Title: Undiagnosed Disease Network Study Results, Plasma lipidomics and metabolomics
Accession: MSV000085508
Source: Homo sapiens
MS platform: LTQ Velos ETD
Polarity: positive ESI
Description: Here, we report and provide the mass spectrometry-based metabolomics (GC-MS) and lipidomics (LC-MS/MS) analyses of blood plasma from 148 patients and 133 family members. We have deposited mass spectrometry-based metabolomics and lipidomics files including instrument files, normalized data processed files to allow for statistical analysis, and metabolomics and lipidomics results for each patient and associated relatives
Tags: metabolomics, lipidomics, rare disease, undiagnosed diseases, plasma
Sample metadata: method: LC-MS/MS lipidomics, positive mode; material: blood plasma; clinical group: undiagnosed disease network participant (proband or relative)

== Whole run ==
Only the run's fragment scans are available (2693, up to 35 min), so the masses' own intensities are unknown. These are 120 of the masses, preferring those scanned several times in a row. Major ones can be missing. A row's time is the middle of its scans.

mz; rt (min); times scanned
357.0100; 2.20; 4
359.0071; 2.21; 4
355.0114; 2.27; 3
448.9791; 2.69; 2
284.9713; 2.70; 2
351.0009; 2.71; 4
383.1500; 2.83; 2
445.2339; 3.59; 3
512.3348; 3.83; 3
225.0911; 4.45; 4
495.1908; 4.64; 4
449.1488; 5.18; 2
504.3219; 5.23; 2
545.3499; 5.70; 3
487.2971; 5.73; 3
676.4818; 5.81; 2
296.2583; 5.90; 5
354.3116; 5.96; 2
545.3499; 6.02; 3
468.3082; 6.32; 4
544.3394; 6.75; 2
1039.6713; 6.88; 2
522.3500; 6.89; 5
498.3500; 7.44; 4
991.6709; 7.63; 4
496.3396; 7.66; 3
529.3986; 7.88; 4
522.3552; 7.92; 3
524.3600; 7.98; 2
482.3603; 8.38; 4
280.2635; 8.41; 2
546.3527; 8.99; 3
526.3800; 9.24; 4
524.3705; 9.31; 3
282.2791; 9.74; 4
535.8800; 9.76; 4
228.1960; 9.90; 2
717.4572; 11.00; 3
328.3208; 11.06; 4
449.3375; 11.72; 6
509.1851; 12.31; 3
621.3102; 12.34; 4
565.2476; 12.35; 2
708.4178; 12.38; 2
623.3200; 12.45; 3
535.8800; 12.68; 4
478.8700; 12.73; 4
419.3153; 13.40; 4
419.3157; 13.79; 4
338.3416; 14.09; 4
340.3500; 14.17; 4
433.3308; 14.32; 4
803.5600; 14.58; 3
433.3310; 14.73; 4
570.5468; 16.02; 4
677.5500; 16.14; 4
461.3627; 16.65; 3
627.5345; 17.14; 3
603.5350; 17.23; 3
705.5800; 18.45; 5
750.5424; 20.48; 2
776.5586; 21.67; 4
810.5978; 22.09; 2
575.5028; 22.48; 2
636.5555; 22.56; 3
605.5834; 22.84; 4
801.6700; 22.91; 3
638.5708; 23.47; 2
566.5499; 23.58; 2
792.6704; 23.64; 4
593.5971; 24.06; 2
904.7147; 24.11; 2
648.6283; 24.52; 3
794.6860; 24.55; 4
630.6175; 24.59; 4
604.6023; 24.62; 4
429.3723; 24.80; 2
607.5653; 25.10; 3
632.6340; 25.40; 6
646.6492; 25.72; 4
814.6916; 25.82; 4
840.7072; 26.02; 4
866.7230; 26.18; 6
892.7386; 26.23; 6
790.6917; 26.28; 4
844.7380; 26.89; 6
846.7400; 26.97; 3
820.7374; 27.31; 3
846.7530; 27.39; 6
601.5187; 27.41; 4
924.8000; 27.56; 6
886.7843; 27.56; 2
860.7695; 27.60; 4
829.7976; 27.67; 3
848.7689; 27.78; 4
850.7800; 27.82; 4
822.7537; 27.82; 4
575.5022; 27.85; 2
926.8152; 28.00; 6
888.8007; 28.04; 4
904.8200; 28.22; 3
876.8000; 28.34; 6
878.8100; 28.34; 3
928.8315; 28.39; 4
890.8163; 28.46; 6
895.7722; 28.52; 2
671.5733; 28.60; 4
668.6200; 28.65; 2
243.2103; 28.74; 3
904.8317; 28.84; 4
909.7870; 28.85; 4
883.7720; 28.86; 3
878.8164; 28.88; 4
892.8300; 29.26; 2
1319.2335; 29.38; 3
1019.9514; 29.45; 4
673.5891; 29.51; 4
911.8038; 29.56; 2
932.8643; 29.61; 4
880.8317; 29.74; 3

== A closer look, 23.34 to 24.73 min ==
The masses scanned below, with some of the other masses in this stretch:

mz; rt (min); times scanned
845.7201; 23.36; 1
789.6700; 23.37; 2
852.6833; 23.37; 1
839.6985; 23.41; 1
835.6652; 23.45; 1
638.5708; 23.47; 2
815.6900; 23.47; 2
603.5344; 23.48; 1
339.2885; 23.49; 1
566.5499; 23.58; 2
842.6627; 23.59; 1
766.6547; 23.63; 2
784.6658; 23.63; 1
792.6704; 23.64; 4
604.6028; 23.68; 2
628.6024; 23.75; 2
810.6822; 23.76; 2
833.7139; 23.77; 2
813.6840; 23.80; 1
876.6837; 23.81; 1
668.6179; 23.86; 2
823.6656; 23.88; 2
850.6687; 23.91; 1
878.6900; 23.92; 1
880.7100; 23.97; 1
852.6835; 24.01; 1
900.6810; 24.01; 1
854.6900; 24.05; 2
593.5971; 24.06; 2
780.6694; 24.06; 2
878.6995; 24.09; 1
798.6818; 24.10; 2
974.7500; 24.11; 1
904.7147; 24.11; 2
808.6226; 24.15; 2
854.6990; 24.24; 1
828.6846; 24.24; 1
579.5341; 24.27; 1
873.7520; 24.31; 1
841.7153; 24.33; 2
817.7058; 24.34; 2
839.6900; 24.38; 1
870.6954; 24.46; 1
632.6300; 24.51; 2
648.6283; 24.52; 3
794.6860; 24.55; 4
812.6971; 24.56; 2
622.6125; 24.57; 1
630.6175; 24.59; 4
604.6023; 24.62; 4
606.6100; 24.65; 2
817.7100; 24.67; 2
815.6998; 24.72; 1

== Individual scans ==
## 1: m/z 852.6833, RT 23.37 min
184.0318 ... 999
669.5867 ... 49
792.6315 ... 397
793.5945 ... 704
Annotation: Ion formula probably C50H95NO7P+. A better scan would help confirm this.

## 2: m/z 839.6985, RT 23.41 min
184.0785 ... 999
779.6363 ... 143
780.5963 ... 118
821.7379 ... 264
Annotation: Ion formula probably C49H96N2O6P+. Much of the strong signal is not assigned to this ion.

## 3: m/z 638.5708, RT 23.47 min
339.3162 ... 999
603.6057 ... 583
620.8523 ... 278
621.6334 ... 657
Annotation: Ion formula probably C39H76NO5+. A better scan would help confirm this. Much of the strong signal is not assigned to this ion.

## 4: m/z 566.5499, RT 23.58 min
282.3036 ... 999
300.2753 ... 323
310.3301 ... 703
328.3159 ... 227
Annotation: Ion formula probably C36H72NO3+. Much of the strong signal is not assigned to this ion.

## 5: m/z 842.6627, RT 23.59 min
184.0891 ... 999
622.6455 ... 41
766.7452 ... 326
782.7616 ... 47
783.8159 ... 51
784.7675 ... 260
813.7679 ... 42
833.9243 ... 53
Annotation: A weak lead: PC 40:2, C48H92NO8P, [M+H]+. A better scan would help confirm this.

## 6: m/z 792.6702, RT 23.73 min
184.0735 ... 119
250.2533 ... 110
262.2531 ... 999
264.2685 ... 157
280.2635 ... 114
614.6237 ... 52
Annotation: A weak lead: HexCer 42:2;O2, C48H91NO8, [M+H-H2O]+.

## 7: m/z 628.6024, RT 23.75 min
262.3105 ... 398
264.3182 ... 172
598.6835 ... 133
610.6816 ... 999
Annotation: Reads as inorganic or metal-containing ion. A better scan would help confirm this.

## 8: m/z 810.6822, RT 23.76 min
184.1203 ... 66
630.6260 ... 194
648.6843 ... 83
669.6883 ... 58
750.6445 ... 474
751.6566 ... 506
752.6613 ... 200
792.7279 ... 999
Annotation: Ion formula probably C48H92NO8+. Much of the strong signal is not assigned to this ion.

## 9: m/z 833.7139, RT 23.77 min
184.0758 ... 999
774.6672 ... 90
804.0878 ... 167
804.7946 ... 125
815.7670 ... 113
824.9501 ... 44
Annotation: A weak lead: PC O-39:1, C47H94NO7P, [M+NH4]+. A better scan would help confirm this.

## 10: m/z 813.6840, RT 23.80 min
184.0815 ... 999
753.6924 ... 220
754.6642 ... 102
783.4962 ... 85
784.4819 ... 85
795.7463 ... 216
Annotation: Ion formula probably C47H94N2O6P+. A better scan would help confirm this.

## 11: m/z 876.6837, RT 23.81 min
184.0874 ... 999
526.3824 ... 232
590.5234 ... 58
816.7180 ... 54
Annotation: Ion formula probably C52H95NO7P+. A better scan would help confirm this.

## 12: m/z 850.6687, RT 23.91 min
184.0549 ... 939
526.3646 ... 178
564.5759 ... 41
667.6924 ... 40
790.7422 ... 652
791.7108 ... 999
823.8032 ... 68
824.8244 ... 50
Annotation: Ion formula probably C50H93NO7P+. A better scan would help confirm this. Much of the strong signal is not assigned to this ion.

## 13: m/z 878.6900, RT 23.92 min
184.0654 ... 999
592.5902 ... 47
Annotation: Ion formula probably C52H95NO7P+. What was isolated is the M+2 isotope of that ion.

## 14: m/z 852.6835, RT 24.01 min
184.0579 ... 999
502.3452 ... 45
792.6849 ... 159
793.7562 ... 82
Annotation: Ion formula probably C50H95NO7P+. A better scan would help confirm this.

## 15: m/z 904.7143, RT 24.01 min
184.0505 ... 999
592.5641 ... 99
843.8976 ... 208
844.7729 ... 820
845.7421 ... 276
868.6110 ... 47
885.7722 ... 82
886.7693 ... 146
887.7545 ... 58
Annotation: Ion formula probably C54H99NO7P+. A better scan would help confirm this.

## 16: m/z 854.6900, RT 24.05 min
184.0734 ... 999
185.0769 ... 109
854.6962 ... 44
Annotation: Probably PC O-42:4, C50H94NO7P, as [M+H]+. What was isolated is the M+2 isotope of that ion.

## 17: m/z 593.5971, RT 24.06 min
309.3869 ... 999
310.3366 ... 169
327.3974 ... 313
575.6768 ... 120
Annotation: Ion formula C38H77N2O2+; adduct and structure open. A better scan would help confirm this. Much of the strong signal is not assigned to this ion.

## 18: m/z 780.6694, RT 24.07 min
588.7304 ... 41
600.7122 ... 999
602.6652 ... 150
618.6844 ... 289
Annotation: Ion formula probably C47H90NO7+. A better scan would help confirm this. Much of the strong signal is not assigned to this ion.

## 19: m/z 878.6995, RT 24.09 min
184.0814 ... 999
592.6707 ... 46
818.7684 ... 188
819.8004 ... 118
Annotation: Ion formula probably C52H97NO7P+. A better scan would help confirm this.

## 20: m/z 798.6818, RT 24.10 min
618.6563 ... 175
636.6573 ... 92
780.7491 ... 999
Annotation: Ion formula probably C47H92NO8+. A better scan would help confirm this. Much of the strong signal is not assigned to this ion.

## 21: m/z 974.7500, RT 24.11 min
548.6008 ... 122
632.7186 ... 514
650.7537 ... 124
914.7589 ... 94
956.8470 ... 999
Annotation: Ion formula probably C54H104NO13+. A better scan would help confirm this.

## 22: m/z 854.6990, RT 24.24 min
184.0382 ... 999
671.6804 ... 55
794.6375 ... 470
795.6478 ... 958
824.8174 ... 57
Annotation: Ion formula probably C50H97NO7P+. A better scan would help confirm this.

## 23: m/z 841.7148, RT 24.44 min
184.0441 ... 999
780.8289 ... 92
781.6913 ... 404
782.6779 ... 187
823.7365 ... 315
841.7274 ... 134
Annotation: Probably SM 44:2;O2, C49H97N2O6P, as [M+H]+. A better scan would help confirm this.

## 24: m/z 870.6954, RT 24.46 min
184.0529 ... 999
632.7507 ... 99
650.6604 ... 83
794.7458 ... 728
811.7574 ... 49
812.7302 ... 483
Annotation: Ion formula probably C50H97NO8P+. A better scan would help confirm this.

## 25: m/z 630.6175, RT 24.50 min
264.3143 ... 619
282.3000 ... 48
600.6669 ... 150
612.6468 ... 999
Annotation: Ion formula C42H80NO2+; adduct and structure open. A better scan would help confirm this. Much of the strong signal is not assigned to this ion.

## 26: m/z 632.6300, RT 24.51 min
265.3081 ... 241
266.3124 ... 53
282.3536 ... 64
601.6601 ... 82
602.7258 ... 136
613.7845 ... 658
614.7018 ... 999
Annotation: Reads as inorganic or metal-containing ion.

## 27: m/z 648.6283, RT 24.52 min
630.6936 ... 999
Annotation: Ion formula C42H82NO3+; adduct and structure open. A better scan would help confirm this. Much of the strong signal is not assigned to this ion.

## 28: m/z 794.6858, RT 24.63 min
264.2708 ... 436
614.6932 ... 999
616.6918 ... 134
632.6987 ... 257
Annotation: Ion formula C48H92NO7+; adduct and structure open. A better scan would help confirm this.

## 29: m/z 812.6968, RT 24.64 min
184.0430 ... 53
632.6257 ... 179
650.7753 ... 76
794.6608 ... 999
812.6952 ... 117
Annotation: Ion formula probably C48H94NO8+. A better scan would help confirm this.

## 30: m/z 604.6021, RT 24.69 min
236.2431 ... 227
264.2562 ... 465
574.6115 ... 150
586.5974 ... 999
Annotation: Ion formula C40H78NO2+; adduct and structure open. A better scan would help confirm this.

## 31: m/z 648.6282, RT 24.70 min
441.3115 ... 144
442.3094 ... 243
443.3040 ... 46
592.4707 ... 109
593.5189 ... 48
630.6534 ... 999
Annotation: Ion formula C42H82NO3+; adduct and structure open. A better scan would help confirm this.

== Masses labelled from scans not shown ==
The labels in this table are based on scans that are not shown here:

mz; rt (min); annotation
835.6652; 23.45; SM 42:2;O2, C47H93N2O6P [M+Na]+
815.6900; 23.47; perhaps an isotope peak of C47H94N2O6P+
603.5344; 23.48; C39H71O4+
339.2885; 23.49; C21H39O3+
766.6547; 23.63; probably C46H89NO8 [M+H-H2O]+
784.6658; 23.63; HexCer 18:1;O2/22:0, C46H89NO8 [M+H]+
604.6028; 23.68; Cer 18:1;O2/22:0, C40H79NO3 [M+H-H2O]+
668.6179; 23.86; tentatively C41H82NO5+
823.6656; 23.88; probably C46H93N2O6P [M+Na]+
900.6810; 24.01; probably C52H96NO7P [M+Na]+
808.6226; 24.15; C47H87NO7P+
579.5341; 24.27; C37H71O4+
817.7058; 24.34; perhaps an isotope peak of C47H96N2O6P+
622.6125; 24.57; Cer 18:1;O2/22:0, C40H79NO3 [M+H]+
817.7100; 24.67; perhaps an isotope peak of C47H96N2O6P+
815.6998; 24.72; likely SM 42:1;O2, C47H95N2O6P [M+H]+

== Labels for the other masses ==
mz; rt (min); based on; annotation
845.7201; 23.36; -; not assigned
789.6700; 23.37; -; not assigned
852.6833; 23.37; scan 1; tentatively C50H95NO7P+
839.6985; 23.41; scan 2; tentatively C49H96N2O6P+ (the spectrum may be mixed)
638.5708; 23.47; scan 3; tentatively C39H76NO5+ (the spectrum may be mixed)
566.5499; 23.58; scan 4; tentatively C36H72NO3+ (the spectrum may be mixed)
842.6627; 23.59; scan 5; tentatively PC 40:2, C48H92NO8P [M+H]+
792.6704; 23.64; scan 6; tentatively HexCer 42:2;O2, C48H91NO8 [M+H-H2O]+
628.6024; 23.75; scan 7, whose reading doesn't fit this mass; not assigned
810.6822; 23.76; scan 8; tentatively C48H92NO8+ (the spectrum may be mixed)
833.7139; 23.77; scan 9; tentatively PC O-39:1, C47H94NO7P [M+NH4]+
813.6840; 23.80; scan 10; tentatively C47H94N2O6P+
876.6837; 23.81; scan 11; tentatively C52H95NO7P+
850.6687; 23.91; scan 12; tentatively C50H93NO7P+ (the spectrum may be mixed)
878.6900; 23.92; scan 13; perhaps an isotope peak of C52H95NO7P+
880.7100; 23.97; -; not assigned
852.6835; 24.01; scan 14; tentatively C50H95NO7P+
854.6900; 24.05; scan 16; perhaps an isotope peak of C50H95NO7P+
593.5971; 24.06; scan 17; probably C38H77N2O2+ (the spectrum may be mixed)
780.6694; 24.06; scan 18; tentatively C47H90NO7+ (the spectrum may be mixed)
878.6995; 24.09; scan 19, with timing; probably [M+H]+ of the molecule that gives 900.6810 (C52H96NO7P)
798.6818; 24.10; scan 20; tentatively C47H92NO8+ (the spectrum may be mixed)
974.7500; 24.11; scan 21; tentatively C54H104NO13+
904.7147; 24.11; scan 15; tentatively C54H99NO7P+
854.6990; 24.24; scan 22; tentatively C50H97NO7P+
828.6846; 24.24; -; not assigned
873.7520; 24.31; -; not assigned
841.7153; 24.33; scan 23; likely SM 44:2;O2, C49H97N2O6P [M+H]+
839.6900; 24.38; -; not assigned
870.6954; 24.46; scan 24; tentatively C50H97NO8P+
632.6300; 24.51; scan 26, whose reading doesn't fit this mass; not assigned
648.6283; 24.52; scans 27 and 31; probably C42H82NO3+ (the spectrum may be mixed)
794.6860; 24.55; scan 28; probably C48H92NO7+
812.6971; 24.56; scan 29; tentatively C48H94NO8+
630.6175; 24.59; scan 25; probably C42H80NO2+ (the spectrum may be mixed)
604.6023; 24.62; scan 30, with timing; probably [M+H-H2O]+ of the molecule that gives 622.6125 (Cer 18:1;O2/22:0)
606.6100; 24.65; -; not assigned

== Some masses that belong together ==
- At 24.01 min, 2 masses probably come from one molecule, C52H96NO7P: 900.6810 [M+Na]+ and 878.6995 [M+H]+.
- At 24.57 min, 2 masses probably come from one molecule, Cer 18:1;O2/22:0 (C40H79NO3): 622.6125 [M+H]+ and 604.6023 [M+H-H2O]+.